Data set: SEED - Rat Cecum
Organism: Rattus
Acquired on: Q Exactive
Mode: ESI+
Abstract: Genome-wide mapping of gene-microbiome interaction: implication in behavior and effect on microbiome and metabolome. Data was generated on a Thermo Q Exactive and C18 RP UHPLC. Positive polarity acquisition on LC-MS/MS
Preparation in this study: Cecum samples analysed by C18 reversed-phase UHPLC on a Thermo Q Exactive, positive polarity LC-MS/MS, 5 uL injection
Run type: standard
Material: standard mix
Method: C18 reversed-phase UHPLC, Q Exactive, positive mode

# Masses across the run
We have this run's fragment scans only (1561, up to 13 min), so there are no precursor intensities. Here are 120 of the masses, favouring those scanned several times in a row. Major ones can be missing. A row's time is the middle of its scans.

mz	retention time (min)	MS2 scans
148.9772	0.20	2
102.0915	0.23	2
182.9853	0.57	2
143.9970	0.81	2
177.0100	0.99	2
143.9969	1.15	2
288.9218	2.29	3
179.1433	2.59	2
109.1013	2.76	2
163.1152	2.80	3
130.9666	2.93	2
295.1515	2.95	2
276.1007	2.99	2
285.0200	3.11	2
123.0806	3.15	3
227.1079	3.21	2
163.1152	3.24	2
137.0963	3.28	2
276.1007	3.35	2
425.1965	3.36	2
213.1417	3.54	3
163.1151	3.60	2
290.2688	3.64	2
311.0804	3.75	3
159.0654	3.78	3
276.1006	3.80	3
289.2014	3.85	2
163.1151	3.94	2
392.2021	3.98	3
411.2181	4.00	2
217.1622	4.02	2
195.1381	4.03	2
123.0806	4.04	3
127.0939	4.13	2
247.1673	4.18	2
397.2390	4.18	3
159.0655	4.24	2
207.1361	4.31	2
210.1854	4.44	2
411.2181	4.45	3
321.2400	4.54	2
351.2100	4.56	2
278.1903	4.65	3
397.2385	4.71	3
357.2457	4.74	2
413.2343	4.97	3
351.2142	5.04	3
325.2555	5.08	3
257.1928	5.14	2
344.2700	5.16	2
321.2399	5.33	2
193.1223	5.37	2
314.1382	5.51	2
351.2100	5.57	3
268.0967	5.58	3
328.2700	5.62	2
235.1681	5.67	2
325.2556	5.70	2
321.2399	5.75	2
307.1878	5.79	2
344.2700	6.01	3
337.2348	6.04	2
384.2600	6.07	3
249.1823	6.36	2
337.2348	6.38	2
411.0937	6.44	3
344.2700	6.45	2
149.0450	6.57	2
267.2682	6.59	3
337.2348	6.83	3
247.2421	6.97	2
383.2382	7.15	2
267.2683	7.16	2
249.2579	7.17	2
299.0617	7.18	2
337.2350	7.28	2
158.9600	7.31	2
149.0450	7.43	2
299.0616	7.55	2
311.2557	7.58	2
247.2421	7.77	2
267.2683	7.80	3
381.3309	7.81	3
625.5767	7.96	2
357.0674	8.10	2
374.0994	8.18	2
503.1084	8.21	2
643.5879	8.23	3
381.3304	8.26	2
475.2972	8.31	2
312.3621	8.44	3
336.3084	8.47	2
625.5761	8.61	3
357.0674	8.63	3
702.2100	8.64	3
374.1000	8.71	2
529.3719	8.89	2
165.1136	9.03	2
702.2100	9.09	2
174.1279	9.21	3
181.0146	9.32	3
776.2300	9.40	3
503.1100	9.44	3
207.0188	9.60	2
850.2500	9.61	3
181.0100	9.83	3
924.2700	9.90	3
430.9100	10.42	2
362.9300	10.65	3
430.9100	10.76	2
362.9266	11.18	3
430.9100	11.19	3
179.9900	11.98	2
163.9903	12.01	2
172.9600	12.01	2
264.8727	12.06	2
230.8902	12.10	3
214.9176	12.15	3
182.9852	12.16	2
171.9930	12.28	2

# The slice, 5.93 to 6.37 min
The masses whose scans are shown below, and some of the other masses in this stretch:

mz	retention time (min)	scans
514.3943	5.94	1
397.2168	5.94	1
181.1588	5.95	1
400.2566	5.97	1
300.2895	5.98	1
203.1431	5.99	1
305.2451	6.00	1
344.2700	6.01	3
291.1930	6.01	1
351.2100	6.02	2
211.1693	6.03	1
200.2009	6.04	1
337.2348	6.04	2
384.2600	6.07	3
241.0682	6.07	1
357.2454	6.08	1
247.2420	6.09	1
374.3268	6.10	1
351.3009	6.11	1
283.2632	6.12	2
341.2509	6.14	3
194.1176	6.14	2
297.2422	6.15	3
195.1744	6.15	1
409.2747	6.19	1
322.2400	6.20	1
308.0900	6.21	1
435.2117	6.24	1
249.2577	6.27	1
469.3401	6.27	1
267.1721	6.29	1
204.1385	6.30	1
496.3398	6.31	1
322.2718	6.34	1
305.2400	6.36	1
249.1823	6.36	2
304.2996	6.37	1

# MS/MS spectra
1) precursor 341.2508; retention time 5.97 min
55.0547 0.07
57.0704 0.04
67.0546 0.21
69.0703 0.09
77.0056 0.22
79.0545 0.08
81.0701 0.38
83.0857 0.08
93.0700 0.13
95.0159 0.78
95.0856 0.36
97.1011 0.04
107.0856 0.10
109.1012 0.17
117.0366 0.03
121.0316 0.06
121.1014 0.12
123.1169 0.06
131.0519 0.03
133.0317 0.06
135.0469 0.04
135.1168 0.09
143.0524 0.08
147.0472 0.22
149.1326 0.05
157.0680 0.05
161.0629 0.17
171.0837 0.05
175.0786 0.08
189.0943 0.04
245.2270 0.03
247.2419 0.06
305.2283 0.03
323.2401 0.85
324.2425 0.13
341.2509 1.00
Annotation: The ion is best explained as C20H37O2S+.
Peak formulas, by exact mass: 55.0547: C4H7+ | 57.0704: C4H9+ | 67.0546: C5H7+ | 69.0703: C5H9+ | 77.0056: C2H5OS+ | 79.0545: C6H7+ | 81.0701: C6H9+ | 83.0857: C6H11+ | 93.0700: C7H9+ | 95.0159: C2H7O2S+ | 95.0856: C7H11+ | 97.1011: C7H13+ | 107.0856: C8H11+ | 109.1012: C8H13+ | 121.0316: C4H9O2S+ | 121.1014: C9H13+ | 123.1169: C9H15+ | 133.0317: C5H9O2S+ | 135.0469: C5H11O2S+ | 135.1168: C10H15+ | 143.0524: C7H11OS+ | 147.0472: C6H11O2S+ | 149.1326: C11H17+ | 157.0680: C8H13OS+ | 161.0629: C7H13O2S+ | 171.0837: C9H15OS+ | 175.0786: C8H15O2S+ | 189.0943: C9H17O2S+ | 247.2419: C18H31+ (loss of C2H6O2S) | 323.2401: C20H35OS+ (loss of H2O) | 341.2509: precursor

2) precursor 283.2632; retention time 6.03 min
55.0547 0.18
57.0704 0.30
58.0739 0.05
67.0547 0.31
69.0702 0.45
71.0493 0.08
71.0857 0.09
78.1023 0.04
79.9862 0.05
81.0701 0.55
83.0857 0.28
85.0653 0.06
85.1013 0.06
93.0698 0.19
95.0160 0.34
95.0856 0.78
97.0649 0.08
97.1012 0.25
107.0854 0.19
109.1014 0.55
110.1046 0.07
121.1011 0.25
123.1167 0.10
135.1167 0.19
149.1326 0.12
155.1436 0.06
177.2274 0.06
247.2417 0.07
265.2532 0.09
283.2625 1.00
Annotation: Ion C18H35O2+, likely [M+H]+ of C18H34O2; structure open.
Peak formulas, by exact mass: 55.0547: C4H7+ | 57.0704: C4H9+ | 67.0547: C5H7+ | 69.0702: C5H9+ | 71.0493: C4H7O+ | 71.0857: C5H11+ | 81.0701: C6H9+ | 83.0857: C6H11+ | 85.0653: C5H9O+ | 85.1013: C6H13+ | 93.0698: C7H9+ | 95.0856: C7H11+ | 97.0649: C6H9O+ | 97.1012: C7H13+ | 107.0854: C8H11+ | 109.1014: C8H13+ | 121.1011: C9H13+ | 123.1167: C9H15+ | 135.1167: C10H15+ | 149.1326: C11H17+ | 155.1436: C10H19O+ | 247.2417: C18H31+ (loss of 2 H2O) | 265.2532: C18H33O+ (loss of H2O) | 283.2625: precursor

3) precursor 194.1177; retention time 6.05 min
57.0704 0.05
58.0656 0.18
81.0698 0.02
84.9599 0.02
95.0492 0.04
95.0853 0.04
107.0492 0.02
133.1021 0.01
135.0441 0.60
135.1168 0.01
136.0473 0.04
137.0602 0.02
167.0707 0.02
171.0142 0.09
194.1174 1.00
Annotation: [M]+ of C11H16NO2; best candidate, uncertain: (4-carboxyphenyl)methyl-trimethylazanium, C[N+](C)(C)Cc1ccc(C(=O)O)cc1.
Peak formulas, by exact mass: 57.0704: C4H9+ | 58.0656: C3H8N+ | 95.0492: C6H7O+ (loss of C5H9NO) | 95.0853: C7H11+ (loss of C4H5NO2) | 135.0441: C8H7O2+ (loss of C3H9N) | 194.1174: precursor
Structure candidates for C11H16NO2 [M]+, most likely first: (4-carboxyphenyl)methyl-trimethylazanium, C[N+](C)(C)Cc1ccc(C(=O)O)cc1: 0.55 | (3-carboxyphenyl)methyl-trimethylazanium, C[N+](C)(C)Cc1cccc(C(=O)O)c1: 0.06 | none of these: 0.39

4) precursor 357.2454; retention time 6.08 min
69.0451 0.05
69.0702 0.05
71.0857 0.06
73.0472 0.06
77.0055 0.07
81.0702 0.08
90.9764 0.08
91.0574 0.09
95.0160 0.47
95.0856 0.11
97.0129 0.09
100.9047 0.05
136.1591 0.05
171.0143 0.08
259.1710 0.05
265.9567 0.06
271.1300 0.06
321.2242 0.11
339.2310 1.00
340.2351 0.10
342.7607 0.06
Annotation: Mass differences fit 2 H2O to 321.2242. By mass alone: 95.0856 C7H11+, 81.0702 C6H9+, 71.0857 C5H11+, 69.0702 C5H9+, 69.0451 C3H5N2+.

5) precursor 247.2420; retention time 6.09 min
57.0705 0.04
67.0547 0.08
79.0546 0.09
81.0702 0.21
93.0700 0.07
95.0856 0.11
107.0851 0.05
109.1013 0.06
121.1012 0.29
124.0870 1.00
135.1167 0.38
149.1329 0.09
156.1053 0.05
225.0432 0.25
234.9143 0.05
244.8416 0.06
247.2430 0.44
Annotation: The ion is C18H31+.

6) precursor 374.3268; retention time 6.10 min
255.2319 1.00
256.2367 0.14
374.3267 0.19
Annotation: Tentatively bis(2-hydroxyethyl)-methyl-(2-tetradecanoyloxyethyl)azanium, CCCCCCCCCCCCCC(=O)OCC[N+](C)(CCO)CCO or a related isomer (C21H44NO4, [M]+).
Peak formulas, by exact mass: 255.2319: C16H31O2+ | 374.3267: precursor

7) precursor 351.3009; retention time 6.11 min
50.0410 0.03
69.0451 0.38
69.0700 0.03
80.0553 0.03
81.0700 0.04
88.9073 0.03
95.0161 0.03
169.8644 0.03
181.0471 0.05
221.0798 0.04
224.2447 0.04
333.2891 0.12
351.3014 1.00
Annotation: The ion is C21H39N2O2+.
Peak formulas, by exact mass: 69.0451: C3H5N2+ | 69.0700: C5H9+ | 81.0700: C6H9+ | 333.2891: C21H37N2O+ (loss of H2O) | 351.3014: precursor

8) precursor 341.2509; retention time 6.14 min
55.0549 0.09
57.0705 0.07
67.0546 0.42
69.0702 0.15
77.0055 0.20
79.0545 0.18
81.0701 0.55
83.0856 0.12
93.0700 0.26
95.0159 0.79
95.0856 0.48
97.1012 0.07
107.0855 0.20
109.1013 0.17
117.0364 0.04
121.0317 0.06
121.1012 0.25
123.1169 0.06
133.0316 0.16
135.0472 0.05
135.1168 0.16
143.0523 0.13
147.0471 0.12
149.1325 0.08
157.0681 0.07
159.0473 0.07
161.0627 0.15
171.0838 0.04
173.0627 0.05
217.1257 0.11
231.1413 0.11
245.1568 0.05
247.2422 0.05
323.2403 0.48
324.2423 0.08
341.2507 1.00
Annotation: The ion is best explained as C20H37O2S+.
Peak formulas, by exact mass: 55.0549: C4H7+ | 57.0705: C4H9+ | 67.0546: C5H7+ | 69.0702: C5H9+ | 77.0055: C2H5OS+ | 79.0545: C6H7+ | 81.0701: C6H9+ | 83.0856: C6H11+ | 93.0700: C7H9+ | 95.0159: C2H7O2S+ | 95.0856: C7H11+ | 97.1012: C7H13+ | 107.0855: C8H11+ | 109.1013: C8H13+ | 117.0364: C5H9OS+ | 121.0317: C4H9O2S+ | 121.1012: C9H13+ | 123.1169: C9H15+ | 133.0316: C5H9O2S+ | 135.0472: C5H11O2S+ | 135.1168: C10H15+ | 143.0523: C7H11OS+ | 147.0471: C6H11O2S+ | 149.1325: C11H17+ | 157.0681: C8H13OS+ | 159.0473: C7H11O2S+ | 161.0627: C7H13O2S+ | 171.0838: C9H15OS+ | 173.0627: C8H13O2S+ | 217.1257: C11H21O2S+ | 231.1413: C12H23O2S+ | 245.1568: C13H25O2S+ (loss of C7H12) | 247.2422: C18H31+ (loss of C2H6O2S) | 323.2403: C20H35OS+ (loss of H2O) | 341.2507: precursor

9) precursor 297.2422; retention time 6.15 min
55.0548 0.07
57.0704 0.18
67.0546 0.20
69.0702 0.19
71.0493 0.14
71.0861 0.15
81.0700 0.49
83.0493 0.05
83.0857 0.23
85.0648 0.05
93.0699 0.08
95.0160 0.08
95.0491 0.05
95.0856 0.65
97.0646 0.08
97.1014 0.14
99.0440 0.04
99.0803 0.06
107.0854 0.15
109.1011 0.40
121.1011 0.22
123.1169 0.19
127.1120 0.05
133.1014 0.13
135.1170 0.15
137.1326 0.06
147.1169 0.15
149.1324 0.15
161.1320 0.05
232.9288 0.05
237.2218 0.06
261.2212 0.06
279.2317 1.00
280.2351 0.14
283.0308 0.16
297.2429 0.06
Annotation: The ion is C18H33O3+.
Peak formulas, by exact mass: 55.0548: C4H7+ | 57.0704: C4H9+ | 67.0546: C5H7+ | 69.0702: C5H9+ | 71.0493: C4H7O+ | 71.0861: C5H11+ | 81.0700: C6H9+ | 83.0493: C5H7O+ | 83.0857: C6H11+ | 85.0648: C5H9O+ | 93.0699: C7H9+ | 95.0491: C6H7O+ | 95.0856: C7H11+ | 97.0646: C6H9O+ | 97.1014: C7H13+ | 99.0440: C5H7O2+ | 99.0803: C6H11O+ | 107.0854: C8H11+ | 109.1011: C8H13+ | 121.1011: C9H13+ | 123.1169: C9H15+ | 127.1120: C8H15O+ | 133.1014: C10H13+ | 135.1170: C10H15+ | 137.1326: C10H17+ | 147.1169: C11H15+ | 149.1324: C11H17+ | 161.1320: C12H17+ | 237.2218: C16H29O+ (loss of C2H4O2) | 261.2212: C18H29O+ (loss of 2 H2O) | 279.2317: C18H31O2+ (loss of H2O) | 297.2429: precursor

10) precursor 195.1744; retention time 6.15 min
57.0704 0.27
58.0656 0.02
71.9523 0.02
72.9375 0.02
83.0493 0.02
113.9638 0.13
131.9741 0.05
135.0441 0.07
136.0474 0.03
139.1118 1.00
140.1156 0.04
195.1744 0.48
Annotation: Ion C13H23O+, likely [M+H]+ of C13H22O; structure open.
Peak formulas, by exact mass: 57.0704: C4H9+ | 139.1118: C9H15O+ (loss of C4H8) | 195.1744: precursor

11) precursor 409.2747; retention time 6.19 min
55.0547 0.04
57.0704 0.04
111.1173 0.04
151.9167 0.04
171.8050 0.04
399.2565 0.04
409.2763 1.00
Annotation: Ion formula probably C27H37O3+. May be an in-source fragment.

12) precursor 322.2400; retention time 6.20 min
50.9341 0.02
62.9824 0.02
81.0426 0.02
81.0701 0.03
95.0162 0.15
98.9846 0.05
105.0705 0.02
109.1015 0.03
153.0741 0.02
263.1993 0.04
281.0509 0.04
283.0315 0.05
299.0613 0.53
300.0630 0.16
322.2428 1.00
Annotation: Likely siloxane background ion.

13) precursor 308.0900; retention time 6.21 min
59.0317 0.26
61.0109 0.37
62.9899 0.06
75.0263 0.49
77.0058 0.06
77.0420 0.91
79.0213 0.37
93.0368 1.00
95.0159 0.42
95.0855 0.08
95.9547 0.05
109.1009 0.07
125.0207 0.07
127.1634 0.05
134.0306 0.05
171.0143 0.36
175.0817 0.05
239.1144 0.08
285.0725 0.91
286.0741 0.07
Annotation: By mass alone: 109.1009 C8H13+, 95.0855 C7H11+.

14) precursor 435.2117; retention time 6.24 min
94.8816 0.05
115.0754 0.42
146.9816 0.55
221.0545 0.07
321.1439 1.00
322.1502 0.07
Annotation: Ion C18H37NaO8P+, likely [M+Na]+ of C18H37O8P; structure open. Likely class: Organic phosphoric acids and derivatives.
Peak formulas, by exact mass: 115.0754: C6H11O2+ | 146.9816: C2H5NaO4P+ | 221.0545: C6H15NaO5P+ | 321.1439: C12H27NaO6P+
Structure candidates for C18H37O8P [M+Na]+, most likely first: bis(2-butoxyethyl) 2-(4-oxobutoxy)ethyl phosphate, CCCCOCCOP(=O)(OCCOCCCC)OCCOCCCC=O: 0.11 | CCCCOCCOP(=O)(OCCOCCCC)OCCOC(=O)CCC (in silico): 0.08 | CCCCOCCOP(=O)(OCCOCCCC)OCCOC(=O)C(C)C (in silico): 0.03 | none of these: 0.78

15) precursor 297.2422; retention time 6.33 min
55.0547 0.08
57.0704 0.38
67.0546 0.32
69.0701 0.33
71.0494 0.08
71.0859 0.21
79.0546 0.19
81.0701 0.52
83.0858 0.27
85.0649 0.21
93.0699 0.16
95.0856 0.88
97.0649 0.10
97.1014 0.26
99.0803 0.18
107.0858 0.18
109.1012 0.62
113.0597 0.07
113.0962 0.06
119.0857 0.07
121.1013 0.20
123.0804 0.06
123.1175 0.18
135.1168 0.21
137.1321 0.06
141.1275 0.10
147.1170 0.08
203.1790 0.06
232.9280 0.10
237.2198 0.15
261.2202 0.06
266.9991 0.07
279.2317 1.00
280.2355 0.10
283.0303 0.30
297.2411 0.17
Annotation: The ion is C18H33O3+.
Peak formulas, by exact mass: 55.0547: C4H7+ | 57.0704: C4H9+ | 67.0546: C5H7+ | 69.0701: C5H9+ | 71.0494: C4H7O+ | 71.0859: C5H11+ | 79.0546: C6H7+ | 81.0701: C6H9+ | 83.0858: C6H11+ | 85.0649: C5H9O+ | 93.0699: C7H9+ | 95.0856: C7H11+ | 97.0649: C6H9O+ | 97.1014: C7H13+ | 99.0803: C6H11O+ | 107.0858: C8H11+ | 109.1012: C8H13+ | 113.0597: C6H9O2+ | 113.0962: C7H13O+ | 119.0857: C9H11+ | 121.1013: C9H13+ | 123.0804: C8H11O+ | 123.1175: C9H15+ | 135.1168: C10H15+ | 137.1321: C10H17+ | 141.1275: C9H17O+ | 147.1170: C11H15+ | 203.1790: C15H23+ | 279.2317: C18H31O2+ (loss of H2O) | 297.2411: precursor

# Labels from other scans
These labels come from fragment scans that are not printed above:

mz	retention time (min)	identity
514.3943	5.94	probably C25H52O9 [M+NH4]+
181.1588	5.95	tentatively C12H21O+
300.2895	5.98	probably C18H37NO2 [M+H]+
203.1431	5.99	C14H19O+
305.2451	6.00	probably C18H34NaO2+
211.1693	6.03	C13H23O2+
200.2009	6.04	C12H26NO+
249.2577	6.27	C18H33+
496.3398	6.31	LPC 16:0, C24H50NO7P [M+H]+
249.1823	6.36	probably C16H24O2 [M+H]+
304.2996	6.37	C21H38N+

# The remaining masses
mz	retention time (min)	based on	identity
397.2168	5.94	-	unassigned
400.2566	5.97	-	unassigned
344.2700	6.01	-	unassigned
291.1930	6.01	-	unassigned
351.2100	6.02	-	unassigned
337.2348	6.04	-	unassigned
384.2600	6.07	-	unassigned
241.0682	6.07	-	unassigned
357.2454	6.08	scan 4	unassigned
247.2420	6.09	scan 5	probably C18H31+
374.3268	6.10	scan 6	tentatively bis(2-hydroxyethyl)-methyl-(2-tetradecanoyloxyethyl)azanium or an isomer, C21H44NO4 [M]+, usually a lab contaminant
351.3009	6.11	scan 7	C21H39N2O2+
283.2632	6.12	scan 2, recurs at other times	probably C18H34O2 [M+H]+ (perhaps background, or a peak's tail)
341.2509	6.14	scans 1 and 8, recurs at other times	C20H37O2S+ (perhaps background, or a peak's tail)
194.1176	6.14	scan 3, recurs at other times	tentatively (4-carboxyphenyl)methyl-trimethylazanium, C11H16NO2 [M]+, usually a lab contaminant (perhaps background, or a peak's tail)
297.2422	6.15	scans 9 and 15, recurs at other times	C18H33O3+ (perhaps background, or a peak's tail)
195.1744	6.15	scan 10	probably C13H22O [M+H]+
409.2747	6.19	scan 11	tentatively C27H37O3+
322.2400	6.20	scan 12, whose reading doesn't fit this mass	unassigned
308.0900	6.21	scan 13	unassigned
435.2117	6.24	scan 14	probably C18H37O8P [M+Na]+
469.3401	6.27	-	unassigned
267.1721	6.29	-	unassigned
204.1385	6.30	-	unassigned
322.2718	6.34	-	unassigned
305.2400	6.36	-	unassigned